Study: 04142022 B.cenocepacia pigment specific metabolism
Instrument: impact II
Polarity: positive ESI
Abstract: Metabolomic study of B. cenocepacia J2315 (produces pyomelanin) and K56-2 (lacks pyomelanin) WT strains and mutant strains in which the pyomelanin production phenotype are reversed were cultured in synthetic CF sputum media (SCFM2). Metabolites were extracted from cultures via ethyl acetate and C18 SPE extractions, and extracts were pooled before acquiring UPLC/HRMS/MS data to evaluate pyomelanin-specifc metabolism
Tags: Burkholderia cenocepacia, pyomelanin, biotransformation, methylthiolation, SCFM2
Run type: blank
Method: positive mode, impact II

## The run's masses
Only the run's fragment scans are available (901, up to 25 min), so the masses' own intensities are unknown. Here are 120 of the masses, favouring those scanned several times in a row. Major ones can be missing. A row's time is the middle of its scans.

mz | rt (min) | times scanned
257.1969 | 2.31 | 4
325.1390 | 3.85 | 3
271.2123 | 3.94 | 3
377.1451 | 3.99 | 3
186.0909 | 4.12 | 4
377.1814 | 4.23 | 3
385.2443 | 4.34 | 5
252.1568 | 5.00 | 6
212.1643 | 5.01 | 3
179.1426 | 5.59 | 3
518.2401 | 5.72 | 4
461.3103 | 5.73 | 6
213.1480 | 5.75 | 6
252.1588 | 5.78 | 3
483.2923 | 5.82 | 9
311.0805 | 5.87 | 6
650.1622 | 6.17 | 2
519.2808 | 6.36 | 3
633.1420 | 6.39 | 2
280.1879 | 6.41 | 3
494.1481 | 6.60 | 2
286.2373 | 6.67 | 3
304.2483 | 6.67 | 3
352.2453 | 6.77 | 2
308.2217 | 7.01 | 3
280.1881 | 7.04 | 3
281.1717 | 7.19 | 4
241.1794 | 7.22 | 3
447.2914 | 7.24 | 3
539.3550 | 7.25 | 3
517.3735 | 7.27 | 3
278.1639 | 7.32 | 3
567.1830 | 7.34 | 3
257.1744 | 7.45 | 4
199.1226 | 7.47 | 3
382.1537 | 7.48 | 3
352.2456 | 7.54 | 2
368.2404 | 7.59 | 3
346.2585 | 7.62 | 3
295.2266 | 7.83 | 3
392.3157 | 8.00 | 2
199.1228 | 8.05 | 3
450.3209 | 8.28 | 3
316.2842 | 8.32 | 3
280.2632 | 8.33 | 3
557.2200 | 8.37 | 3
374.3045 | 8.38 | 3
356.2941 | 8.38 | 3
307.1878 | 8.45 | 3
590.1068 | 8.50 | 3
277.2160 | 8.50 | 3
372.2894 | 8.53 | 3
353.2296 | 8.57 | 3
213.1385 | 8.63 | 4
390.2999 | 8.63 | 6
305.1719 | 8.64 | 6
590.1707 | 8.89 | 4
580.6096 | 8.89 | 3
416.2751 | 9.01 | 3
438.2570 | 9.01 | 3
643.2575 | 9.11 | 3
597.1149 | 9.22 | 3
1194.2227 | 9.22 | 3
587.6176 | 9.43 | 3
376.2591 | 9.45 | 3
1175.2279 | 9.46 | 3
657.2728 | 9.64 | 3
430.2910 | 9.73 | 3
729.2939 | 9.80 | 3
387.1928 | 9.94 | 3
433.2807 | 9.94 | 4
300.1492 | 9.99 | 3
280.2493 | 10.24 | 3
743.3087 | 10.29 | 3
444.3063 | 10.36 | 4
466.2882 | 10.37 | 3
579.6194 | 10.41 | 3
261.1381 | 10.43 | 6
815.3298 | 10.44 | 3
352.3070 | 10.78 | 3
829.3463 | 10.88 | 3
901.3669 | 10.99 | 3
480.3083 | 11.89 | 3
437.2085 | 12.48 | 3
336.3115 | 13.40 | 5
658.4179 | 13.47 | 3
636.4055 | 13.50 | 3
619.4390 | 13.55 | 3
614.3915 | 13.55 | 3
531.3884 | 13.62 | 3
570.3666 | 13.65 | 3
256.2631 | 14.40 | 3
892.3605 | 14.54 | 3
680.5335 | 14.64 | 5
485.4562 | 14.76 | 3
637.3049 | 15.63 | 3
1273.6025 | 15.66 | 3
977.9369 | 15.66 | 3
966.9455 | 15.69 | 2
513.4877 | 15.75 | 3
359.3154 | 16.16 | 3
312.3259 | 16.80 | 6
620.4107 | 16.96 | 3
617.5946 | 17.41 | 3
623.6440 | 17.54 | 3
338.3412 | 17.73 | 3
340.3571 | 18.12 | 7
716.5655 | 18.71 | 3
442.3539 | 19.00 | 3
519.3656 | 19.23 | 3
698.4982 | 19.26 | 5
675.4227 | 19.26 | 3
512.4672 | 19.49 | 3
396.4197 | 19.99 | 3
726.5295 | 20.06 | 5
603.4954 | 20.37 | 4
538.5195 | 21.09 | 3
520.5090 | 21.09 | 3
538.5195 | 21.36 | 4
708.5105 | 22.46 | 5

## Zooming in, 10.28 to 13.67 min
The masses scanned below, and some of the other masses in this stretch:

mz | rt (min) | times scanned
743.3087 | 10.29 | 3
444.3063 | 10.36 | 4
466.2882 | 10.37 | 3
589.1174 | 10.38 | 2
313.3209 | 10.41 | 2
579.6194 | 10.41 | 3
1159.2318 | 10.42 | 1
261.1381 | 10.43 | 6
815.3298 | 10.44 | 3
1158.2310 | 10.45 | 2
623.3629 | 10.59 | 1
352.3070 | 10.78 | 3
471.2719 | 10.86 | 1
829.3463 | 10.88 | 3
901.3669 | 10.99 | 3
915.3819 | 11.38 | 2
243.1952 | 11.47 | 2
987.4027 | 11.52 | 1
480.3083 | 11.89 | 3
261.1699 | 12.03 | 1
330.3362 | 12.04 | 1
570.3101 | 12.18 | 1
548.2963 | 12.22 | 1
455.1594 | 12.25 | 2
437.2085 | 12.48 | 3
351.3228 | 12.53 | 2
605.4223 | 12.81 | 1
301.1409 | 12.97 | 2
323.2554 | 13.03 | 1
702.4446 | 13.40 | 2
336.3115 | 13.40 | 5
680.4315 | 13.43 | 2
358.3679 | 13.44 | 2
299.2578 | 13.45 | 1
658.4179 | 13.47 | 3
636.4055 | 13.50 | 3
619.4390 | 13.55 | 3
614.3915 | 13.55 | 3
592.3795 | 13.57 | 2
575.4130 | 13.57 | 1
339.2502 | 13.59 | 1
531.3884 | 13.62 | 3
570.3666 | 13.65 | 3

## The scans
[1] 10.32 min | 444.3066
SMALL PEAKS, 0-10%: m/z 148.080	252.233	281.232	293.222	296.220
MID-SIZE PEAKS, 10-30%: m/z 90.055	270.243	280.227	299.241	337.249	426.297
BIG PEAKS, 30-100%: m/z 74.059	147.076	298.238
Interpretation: C22H42N3O6+; most likely C22H41N3O6 as [M+H]+. No structure assigned.
Annotated peaks:
74.059 C3H8NO+
90.055 C3H8NO2+
147.076 C5H11N2O3+
270.243 C16H32NO2+
280.227 C17H30NO2+
293.222 C17H29N2O2+
296.220 C17H30NO3+
298.238 C17H32NO3+
337.249 C19H33N2O3+

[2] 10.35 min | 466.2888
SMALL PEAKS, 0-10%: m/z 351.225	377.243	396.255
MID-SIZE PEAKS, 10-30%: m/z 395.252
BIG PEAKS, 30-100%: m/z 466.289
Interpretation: Appears at about the same time as scan 1, and the two masses fit one molecule, C22H41N3O6, as [M+H]+ there and [M+Na]+ here. That would make the ion C22H41N3NaO6+.
Annotated peaks:
351.225 C17H32N2NaO4+
377.243 C21H33N2O4+
466.289 precursor

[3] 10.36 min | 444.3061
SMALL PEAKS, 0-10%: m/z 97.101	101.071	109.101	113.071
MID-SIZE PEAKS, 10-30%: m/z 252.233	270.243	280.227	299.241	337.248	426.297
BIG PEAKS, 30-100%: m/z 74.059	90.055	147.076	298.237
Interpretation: C22H42N3O6+; most likely C22H41N3O6 as [M+H]+. No structure assigned.
Annotated peaks:
74.059 C3H8NO+
90.055 C3H8NO2+
97.101 C7H13+
101.071 C4H9N2O+
109.101 C8H13+
113.071 C5H9N2O+
147.076 C5H11N2O3+
270.243 C16H32NO2+
280.227 C17H30NO2+
298.237 C17H32NO3+
337.248 C19H33N2O3+

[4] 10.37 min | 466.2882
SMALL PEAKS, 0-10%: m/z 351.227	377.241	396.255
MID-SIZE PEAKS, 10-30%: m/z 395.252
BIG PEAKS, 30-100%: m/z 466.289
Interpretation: Appears at about the same time as scan 1, and the two masses fit one molecule, C22H41N3O6, as [M+H]+ there and [M+Na]+ here. The ion is then C22H41N3NaO6+.
Annotated peaks:
351.227 C19H31N2O4+
377.241 C19H34N2NaO4+ (loss of C3H7NO2)
466.289 precursor

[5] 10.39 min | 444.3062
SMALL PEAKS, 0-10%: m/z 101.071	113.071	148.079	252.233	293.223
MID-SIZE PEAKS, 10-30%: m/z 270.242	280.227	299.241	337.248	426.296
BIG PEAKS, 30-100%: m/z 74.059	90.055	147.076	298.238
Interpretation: C22H42N3O6+; most likely C22H41N3O6 as [M+H]+. No structure assigned.
Annotated peaks:
74.059 C3H8NO+
90.055 C3H8NO2+
101.071 C4H9N2O+
113.071 C5H9N2O+
147.076 C5H11N2O3+
270.242 C16H32NO2+
280.227 C17H30NO2+
298.238 C17H32NO3+
337.248 C19H33N2O3+
426.296 C22H40N3O5+ (loss of H2O)

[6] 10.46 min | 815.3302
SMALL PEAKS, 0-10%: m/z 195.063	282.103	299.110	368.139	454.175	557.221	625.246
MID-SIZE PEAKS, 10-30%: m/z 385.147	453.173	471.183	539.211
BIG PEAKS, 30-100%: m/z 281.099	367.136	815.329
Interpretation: Likely CC(O)CC(=O)OC(C)CC(=O)OC(C)CC(=O)OC(C)CC(=O)OC(C)CC(=O)OC(C)CC(=O)OC(C)CC(=O)OC(C)CC(=O)OC(C)CC(=O)O (C36H56O19, [M+Na]+).
Annotated peaks:
195.063 C8H12NaO4+
281.099 C12H18NaO6+
299.110 C12H20NaO7+
367.136 C16H24NaO8+
539.211 C26H35O12+
557.221 C26H37O13+
815.329 precursor
Ranked candidates for C36H56O19 [M+Na]+:
79% CC(O)CC(=O)OC(C)CC(=O)OC(C)CC(=O)OC(C)CC(=O)OC(C)CC(=O)OC(C)CC(=O)OC(C)CC(=O)OC(C)CC(=O)OC(C)CC(=O)O
21% not listed

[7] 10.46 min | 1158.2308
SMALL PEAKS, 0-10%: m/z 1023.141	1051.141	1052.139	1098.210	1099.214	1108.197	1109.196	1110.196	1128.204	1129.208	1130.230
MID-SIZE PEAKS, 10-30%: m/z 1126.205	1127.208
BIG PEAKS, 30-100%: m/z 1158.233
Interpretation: Precursor loses CH4O to 1126.205, C2H4O2 to 1098.210. No formula scored well. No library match.

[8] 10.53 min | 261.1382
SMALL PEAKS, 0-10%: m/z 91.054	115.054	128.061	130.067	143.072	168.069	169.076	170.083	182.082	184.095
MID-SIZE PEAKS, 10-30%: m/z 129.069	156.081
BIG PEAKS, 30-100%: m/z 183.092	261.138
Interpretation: C18H17N2+; most likely C18H16N2 as [M+H]+. No structure assigned.
Annotated peaks:
91.054 C7H7+
115.054 C9H7+
129.069 C10H9+
156.081 C11H10N+
169.076 C11H9N2+ (loss of C7H8)
170.083 C11H10N2+•
183.092 C12H11N2+ (loss of C6H6)
261.138 precursor

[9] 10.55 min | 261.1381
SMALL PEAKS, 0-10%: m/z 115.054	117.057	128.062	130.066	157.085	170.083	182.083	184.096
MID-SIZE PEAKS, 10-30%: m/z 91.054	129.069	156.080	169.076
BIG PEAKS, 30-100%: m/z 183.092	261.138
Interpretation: C18H17N2+; most likely C18H16N2 as [M+H]+. No structure assigned.
Annotated peaks:
91.054 C7H7+
115.054 C9H7+
129.069 C10H9+
156.080 C11H10N+
169.076 C11H9N2+ (loss of C7H8)
170.083 C11H10N2+•
183.092 C12H11N2+ (loss of C6H6)
261.138 precursor

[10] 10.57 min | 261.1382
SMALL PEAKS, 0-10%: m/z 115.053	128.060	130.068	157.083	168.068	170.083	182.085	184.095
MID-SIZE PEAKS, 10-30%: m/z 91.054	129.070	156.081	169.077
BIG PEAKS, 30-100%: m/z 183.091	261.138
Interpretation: C18H17N2+; most likely C18H16N2 as [M+H]+. No structure assigned.
Annotated peaks:
91.054 C7H7+
115.053 C9H7+
129.070 C10H9+
156.081 C11H10N+
169.077 C11H9N2+ (loss of C7H8)
170.083 C11H10N2+•
183.091 C12H11N2+ (loss of C6H6)
261.138 precursor

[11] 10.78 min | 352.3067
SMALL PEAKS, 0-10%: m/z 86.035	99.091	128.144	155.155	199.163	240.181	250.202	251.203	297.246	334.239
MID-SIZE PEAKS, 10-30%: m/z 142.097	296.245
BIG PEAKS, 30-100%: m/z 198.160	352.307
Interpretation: Tentatively 4,6-bis(dibutylamino)-1H-1,3,5-triazin-2-one, CCCCN(CCCC)c1nc(N(CCCC)CCCC)[nH]c(=O)n1 (C19H37N5O, [M+H]+).
Annotated peaks:
99.091 C5H11N2+
128.144 C8H18N+
142.097 C6H12N3O+
155.155 C9H19N2+
198.160 C10H20N3O+
240.181 C11H22N5O+
250.202 C13H24N5+
352.307 precursor
Ranked candidates for C19H37N5O [M+H]+:
54% 4,6-bis(dibutylamino)-1H-1,3,5-triazin-2-one, CCCCN(CCCC)c1nc(N(CCCC)CCCC)[nH]c(=O)n1
46% not listed

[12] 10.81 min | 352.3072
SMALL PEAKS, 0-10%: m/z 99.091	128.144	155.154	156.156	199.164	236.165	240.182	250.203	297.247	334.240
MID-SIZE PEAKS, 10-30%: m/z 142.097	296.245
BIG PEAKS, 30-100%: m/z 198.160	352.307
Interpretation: Tentatively 4,6-bis(dibutylamino)-1H-1,3,5-triazin-2-one, CCCCN(CCCC)c1nc(N(CCCC)CCCC)[nH]c(=O)n1 (C19H37N5O, [M+H]+).
Annotated peaks:
99.091 C5H11N2+
128.144 C8H18N+
142.097 C6H12N3O+
155.154 C9H19N2+
198.160 C10H20N3O+
240.182 C11H22N5O+
296.245 C15H30N5O+ (loss of C4H8)
352.307 precursor
Ranked candidates for C19H37N5O [M+H]+:
54% 4,6-bis(dibutylamino)-1H-1,3,5-triazin-2-one, CCCCN(CCCC)c1nc(N(CCCC)CCCC)[nH]c(=O)n1
46% not listed

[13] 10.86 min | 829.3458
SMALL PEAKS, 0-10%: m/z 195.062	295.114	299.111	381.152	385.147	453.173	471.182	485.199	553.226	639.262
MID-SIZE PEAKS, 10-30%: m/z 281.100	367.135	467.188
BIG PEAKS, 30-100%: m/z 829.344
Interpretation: Best ion formula, uncertain: C37H58NaO19+.
Annotated peaks:
195.062 C8H12NaO4+
281.100 C12H18NaO6+
295.114 C13H20NaO6+
299.111 C12H20NaO7+
367.135 C16H24NaO8+
381.152 C17H26NaO8+
471.182 C20H32NaO11+
829.344 precursor

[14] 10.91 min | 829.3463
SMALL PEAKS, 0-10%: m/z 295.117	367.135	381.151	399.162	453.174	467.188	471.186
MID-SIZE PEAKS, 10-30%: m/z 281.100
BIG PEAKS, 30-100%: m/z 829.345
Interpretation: Best ion formula, uncertain: C37H58NaO19+.
Annotated peaks:
281.100 C14H17O6+
295.117 C15H19O6+
367.135 C16H24NaO8+
381.151 C17H26NaO8+
399.162 C17H28NaO9+
453.174 C22H29O10+
467.188 C21H32NaO10+
471.186 C22H31O11+
829.345 precursor

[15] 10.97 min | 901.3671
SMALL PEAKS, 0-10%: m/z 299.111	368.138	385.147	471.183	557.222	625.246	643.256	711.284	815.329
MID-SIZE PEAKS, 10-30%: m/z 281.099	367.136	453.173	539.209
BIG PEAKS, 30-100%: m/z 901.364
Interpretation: Likely CC(O)CC(=O)OC(C)CC(=O)OC(C)CC(=O)OC(C)CC(=O)OC(C)CC(=O)OC(C)CC(=O)OC(C)CC(=O)OC(C)CC(=O)OC(C)CC(=O)OC(C)CC(=O)O (C40H62O21, [M+Na]+).
Annotated peaks:
281.099 C12H18NaO6+
299.111 C14H19O7+
367.136 C16H24NaO8+
557.222 C26H37O13+
901.364 precursor
Ranked candidates for C40H62O21 [M+Na]+:
76% CC(O)CC(=O)OC(C)CC(=O)OC(C)CC(=O)OC(C)CC(=O)OC(C)CC(=O)OC(C)CC(=O)OC(C)CC(=O)OC(C)CC(=O)OC(C)CC(=O)OC(C)CC(=O)O
24% not listed

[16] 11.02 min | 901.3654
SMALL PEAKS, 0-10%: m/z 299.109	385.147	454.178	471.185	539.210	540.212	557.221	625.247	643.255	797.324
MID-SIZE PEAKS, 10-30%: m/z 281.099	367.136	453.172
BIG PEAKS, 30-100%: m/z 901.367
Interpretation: Likely CC(O)CC(=O)OC(C)CC(=O)OC(C)CC(=O)OC(C)CC(=O)OC(C)CC(=O)OC(C)CC(=O)OC(C)CC(=O)OC(C)CC(=O)OC(C)CC(=O)OC(C)CC(=O)O (C40H62O21, [M+Na]+).
Annotated peaks:
281.099 C12H18NaO6+
299.109 C12H20NaO7+
385.147 C16H26NaO9+
453.172 C20H30NaO10+
471.185 C22H31O11+
643.255 C28H44NaO15+
901.367 precursor
Ranked candidates for C40H62O21 [M+Na]+:
76% CC(O)CC(=O)OC(C)CC(=O)OC(C)CC(=O)OC(C)CC(=O)OC(C)CC(=O)OC(C)CC(=O)OC(C)CC(=O)OC(C)CC(=O)OC(C)CC(=O)OC(C)CC(=O)O
24% not listed

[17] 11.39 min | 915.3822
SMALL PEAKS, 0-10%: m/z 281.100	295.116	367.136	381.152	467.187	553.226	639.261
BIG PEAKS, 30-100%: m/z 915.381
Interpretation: C41H64NaO21+; most likely C41H64O21 as [M+Na]+. No structure assigned.
Annotated peaks:
281.100 C12H18NaO6+
295.116 C15H19O6+
367.136 C16H24NaO8+
467.187 C21H32NaO10+
915.381 precursor

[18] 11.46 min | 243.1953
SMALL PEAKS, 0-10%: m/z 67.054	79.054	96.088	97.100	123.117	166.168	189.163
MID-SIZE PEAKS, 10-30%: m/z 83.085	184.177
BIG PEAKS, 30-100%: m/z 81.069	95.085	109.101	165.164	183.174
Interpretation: Composition C14H27O3+; not identified further.
Annotated peaks:
67.054 C5H7+
79.054 C6H7+
81.069 C6H9+
83.085 C6H11+
95.085 C7H11+
97.100 C7H13+
109.101 C8H13+
123.117 C9H15+
165.164 C12H21+ (loss of C2H6O3)
183.174 C12H23O+ (loss of C2H4O2)
189.163 C14H21+ (loss of 3 H2O)
Ranked candidates for C14H26O3 [M+H]+:
15% [(Z)-12-hydroxydodec-9-enyl] acetate, CC(=O)OCCCCCCCCC=CCCO
85% not listed

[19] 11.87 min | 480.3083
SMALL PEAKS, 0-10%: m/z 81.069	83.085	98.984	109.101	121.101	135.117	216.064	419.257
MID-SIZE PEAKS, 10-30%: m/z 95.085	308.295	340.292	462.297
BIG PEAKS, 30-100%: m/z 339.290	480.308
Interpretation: lysophosphatidylethanolamine; LPE 18:1; C23H46NO7P; [M+H]+.
Annotated peaks:
81.069 C6H9+
83.085 C6H11+
95.085 C7H11+
98.984 H4O4P+
109.101 C8H13+
121.101 C9H13+
135.117 C10H15+
308.295 C20H38NO+
339.290 C21H39O3+
462.297 C23H45NO6P+ (loss of H2O)
480.308 precursor

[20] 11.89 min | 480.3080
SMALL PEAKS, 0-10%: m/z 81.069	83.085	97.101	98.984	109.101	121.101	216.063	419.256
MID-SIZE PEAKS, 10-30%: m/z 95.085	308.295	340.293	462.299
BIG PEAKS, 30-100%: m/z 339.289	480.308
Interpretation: lysophosphatidylethanolamine; LPE 18:1; C23H46NO7P; [M+H]+.
Annotated peaks:
81.069 C6H9+
83.085 C6H11+
95.085 C7H11+
97.101 C7H13+
98.984 H4O4P+
109.101 C8H13+
121.101 C9H13+
216.063 C5H15NO6P+
308.295 C20H38NO+
339.289 C21H39O3+
419.256 C21H40O6P+ (loss of C2H7NO)
480.308 precursor

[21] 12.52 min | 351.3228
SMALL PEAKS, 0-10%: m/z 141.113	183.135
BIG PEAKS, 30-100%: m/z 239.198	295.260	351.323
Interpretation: C19H39N6+; most likely C19H38N6 as [M+H]+. No structure assigned.
Annotated peaks:
141.113 C6H13N4+
183.135 C7H15N6+
295.260 C15H31N6+ (loss of C4H8)
351.323 precursor
Ranked candidates for C19H38N6 [M+H]+:
10% CC(C)(C)Nc1nc(NC(C)(C)C)nc(N(C(C)(C)C)C(C)(C)C)n1 (in silico)
8% 2-N,2-N,4-N,6-N-tetrabutyl-1,3,5-triazine-2,4,6-triamine, CCCCNc1nc(NCCCC)nc(N(CCCC)CCCC)n1
6% CCCCN(CCCC)c1nc(NC(C)(C)C)nc(NC(C)(C)C)n1 (in silico)
6% 4-N,6-N-dibutyl-2-N-octyl-1,3,5-triazine-2,4,6-triamine, CCCCCCCCNc1nc(NCCCC)nc(NCCCC)n1
5% 2-N,2-N,4-N,4-N-tetrabutyl-1,3,5-triazine-2,4,6-triamine, CCCCN(CCCC)c1nc(N)nc(N(CCCC)CCCC)n1
65% not listed

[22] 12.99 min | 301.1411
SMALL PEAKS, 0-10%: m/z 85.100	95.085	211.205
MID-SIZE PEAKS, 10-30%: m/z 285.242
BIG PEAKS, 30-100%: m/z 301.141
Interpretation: Best ion formula, uncertain: C16H22NaO4+. This scan alone may not settle the call.

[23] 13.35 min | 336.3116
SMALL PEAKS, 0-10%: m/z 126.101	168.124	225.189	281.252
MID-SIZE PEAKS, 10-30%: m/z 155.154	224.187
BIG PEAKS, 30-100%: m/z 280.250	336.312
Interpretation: Tentatively 2-N,2-N,4-N,4-N-tetrabutyl-1,3,5-triazine-2,4-diamine, CCCCN(CCCC)c1ncnc(N(CCCC)CCCC)n1 (C19H37N5, [M+H]+).
Annotated peaks:
155.154 C9H19N2+
168.124 C7H14N5+
224.187 C11H22N5+
280.250 C15H30N5+ (loss of C4H8)
336.312 precursor
Ranked candidates for C19H37N5 [M+H]+:
60% 2-N,2-N,4-N,4-N-tetrabutyl-1,3,5-triazine-2,4-diamine, CCCCN(CCCC)c1ncnc(N(CCCC)CCCC)n1
3% CC(C)CN(CC(C)C)c1ncnc(N(CC(C)C)CC(C)C)n1 (in silico)
37% not listed

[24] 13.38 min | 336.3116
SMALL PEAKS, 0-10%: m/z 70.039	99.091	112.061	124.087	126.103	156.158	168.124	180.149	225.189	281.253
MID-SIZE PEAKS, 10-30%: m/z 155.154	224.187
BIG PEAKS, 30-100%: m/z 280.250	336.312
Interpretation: Tentatively 2-N,2-N,4-N,4-N-tetrabutyl-1,3,5-triazine-2,4-diamine, CCCCN(CCCC)c1ncnc(N(CCCC)CCCC)n1 (C19H37N5, [M+H]+).
Annotated peaks:
99.091 C5H11N2+
126.103 C6H12N3+
155.154 C9H19N2+
168.124 C7H14N5+
180.149 C10H18N3+
224.187 C11H22N5+
280.250 C15H30N5+ (loss of C4H8)
336.312 precursor
Ranked candidates for C19H37N5 [M+H]+:
60% 2-N,2-N,4-N,4-N-tetrabutyl-1,3,5-triazine-2,4-diamine, CCCCN(CCCC)c1ncnc(N(CCCC)CCCC)n1
3% CC(C)CN(CC(C)C)c1ncnc(N(CC(C)C)CC(C)C)n1 (in silico)
37% not listed

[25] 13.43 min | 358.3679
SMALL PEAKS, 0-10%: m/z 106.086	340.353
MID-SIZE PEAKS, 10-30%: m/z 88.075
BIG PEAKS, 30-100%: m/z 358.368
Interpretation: Composition C22H48NO2+; not identified further.

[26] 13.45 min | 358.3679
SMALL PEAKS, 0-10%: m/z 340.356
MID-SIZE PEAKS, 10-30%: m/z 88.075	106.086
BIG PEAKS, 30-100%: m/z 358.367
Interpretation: C22H48NO2+; most likely C22H47NO2 as [M+H]+. No structure assigned.
Annotated peaks:
88.075 C4H10NO+
106.086 C4H12NO2+
340.356 C22H46NO+ (loss of H2O)
358.367 precursor
Ranked candidates:
37% Stearyldiethanolamine, CCCCCCCCCCCCCCCCCCN(CCO)CCO as [M+H]+
16% behenic-acid, CCCCCCCCCCCCCCCCCCCCCC(=O)O as [M+NH4]+
47% not listed

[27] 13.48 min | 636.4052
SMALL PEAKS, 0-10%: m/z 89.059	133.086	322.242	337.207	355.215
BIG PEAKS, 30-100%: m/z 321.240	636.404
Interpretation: Low-mass fragments fit 133.086 C6H13O3+, 89.059 C4H9O2+. No formula scored well. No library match.

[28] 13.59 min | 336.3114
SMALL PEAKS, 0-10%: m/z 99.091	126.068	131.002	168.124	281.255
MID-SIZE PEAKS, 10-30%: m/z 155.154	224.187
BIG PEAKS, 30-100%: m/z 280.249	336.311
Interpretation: Tentatively 2-N,2-N,4-N,4-N-tetrabutyl-1,3,5-triazine-2,4-diamine, CCCCN(CCCC)c1ncnc(N(CCCC)CCCC)n1 (C19H37N5, [M+H]+).
Annotated peaks:
99.091 C5H11N2+
155.154 C9H19N2+
168.124 C7H14N5+
224.187 C11H22N5+
280.249 C15H30N5+ (loss of C4H8)
336.311 precursor
Ranked candidates for C19H37N5 [M+H]+:
59% 2-N,2-N,4-N,4-N-tetrabutyl-1,3,5-triazine-2,4-diamine, CCCCN(CCCC)c1ncnc(N(CCCC)CCCC)n1
3% CC(C)CN(CC(C)C)c1ncnc(N(CC(C)C)CC(C)C)n1 (in silico)
38% not listed

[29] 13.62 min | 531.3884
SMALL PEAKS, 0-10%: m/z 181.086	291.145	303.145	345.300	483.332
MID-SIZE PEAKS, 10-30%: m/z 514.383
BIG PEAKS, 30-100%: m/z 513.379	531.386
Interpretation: Formula C29H54O8 ([M+H]+), rings plus double bonds: 3. No structure assigned.
Annotated peaks:
345.300 C20H41O4+
513.379 C29H53O7+ (loss of H2O)
531.386 precursor

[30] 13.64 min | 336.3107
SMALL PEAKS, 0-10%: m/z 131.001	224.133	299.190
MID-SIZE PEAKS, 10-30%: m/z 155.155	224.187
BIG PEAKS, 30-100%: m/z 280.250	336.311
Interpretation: C19H38N5+; most likely C19H37N5 as [M+H]+. No structure assigned. This scan alone may not settle the call.
Annotated peaks:
224.187 C11H22N5+
280.250 C15H30N5+ (loss of C4H8)
336.311 precursor
Ranked candidates for C19H37N5 [M+H]+:
47% 2-N,2-N,4-N,4-N-tetrabutyl-1,3,5-triazine-2,4-diamine, CCCCN(CCCC)c1ncnc(N(CCCC)CCCC)n1
53% not listed

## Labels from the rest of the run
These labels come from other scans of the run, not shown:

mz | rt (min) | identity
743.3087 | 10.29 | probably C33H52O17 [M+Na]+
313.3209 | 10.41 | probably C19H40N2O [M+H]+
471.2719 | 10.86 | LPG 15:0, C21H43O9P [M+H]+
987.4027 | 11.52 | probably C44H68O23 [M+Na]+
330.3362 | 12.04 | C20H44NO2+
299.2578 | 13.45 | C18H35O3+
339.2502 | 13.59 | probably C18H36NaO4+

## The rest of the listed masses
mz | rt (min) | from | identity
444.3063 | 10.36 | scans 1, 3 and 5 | probably C22H41N3O6 [M+H]+
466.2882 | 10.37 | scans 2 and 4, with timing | probably [M+Na]+ of the molecule that gives 444.3063 (C22H41N3O6)
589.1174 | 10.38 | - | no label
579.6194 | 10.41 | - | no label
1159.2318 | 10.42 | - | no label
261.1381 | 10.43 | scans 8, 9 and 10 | probably C18H16N2 [M+H]+
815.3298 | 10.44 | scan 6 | likely CC(O)CC(=O)OC(C)CC(=O)OC(C)CC(=O)OC(C)CC(=O)OC(C)CC(=O)OC(C)CC(=O)OC(C)CC(=O)OC(C)CC(=O)OC(C)CC(=O)O, C36H56O19 [M+Na]+, usually a lab contaminant
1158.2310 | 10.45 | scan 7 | no label
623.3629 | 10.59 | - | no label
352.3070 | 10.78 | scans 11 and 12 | tentatively 4,6-bis(dibutylamino)-1H-1,3,5-triazin-2-one, C19H37N5O [M+H]+
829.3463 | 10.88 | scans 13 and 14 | tentatively C37H58NaO19+
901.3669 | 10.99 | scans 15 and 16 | likely CC(O)CC(=O)OC(C)CC(=O)OC(C)CC(=O)OC(C)CC(=O)OC(C)CC(=O)OC(C)CC(=O)OC(C)CC(=O)OC(C)CC(=O)OC(C)CC(=O)OC(C)CC(=O)O, C40H62O21 [M+Na]+
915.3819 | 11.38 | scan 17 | probably C41H64O21 [M+Na]+
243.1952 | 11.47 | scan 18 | C14H27O3+
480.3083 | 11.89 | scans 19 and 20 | LPE 18:1, C23H46NO7P [M+H]+
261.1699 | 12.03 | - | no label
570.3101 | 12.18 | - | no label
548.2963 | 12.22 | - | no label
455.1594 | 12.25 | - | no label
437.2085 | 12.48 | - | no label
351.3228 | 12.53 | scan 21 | probably C19H38N6 [M+H]+
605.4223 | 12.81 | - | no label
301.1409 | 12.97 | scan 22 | tentatively C16H22NaO4+
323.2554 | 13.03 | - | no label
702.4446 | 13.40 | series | likely a PEG-type polymer or detergent, in a series 44.026 Da apart in neutral mass
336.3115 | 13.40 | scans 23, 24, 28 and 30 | tentatively 2-N,2-N,4-N,4-N-tetrabutyl-1,3,5-triazine-2,4-diamine, C19H37N5 [M+H]+, usually a lab contaminant
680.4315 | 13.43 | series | likely a PEG-type polymer or detergent, in a series 44.026 Da apart in neutral mass
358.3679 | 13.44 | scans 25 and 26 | probably C22H47NO2 [M+H]+
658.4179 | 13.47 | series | likely a PEG-type polymer or detergent, in a series 44.026 Da apart in neutral mass
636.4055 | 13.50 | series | likely a PEG-type polymer or detergent, in a series 44.026 Da apart in neutral mass
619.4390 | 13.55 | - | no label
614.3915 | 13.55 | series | likely a PEG-type polymer or detergent, in a series 44.026 Da apart in neutral mass
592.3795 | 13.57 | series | likely a PEG-type polymer or detergent, in a series 44.026 Da apart in neutral mass
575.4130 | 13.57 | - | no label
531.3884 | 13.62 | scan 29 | probably C29H54O8 [M+H]+
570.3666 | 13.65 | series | likely a PEG-type polymer or detergent, in a series 44.026 Da apart in neutral mass

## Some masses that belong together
- At 10.36 min, 2 masses probably come from one molecule, C22H41N3O6: 444.3063 [M+H]+ and 466.2882 [M+Na]+.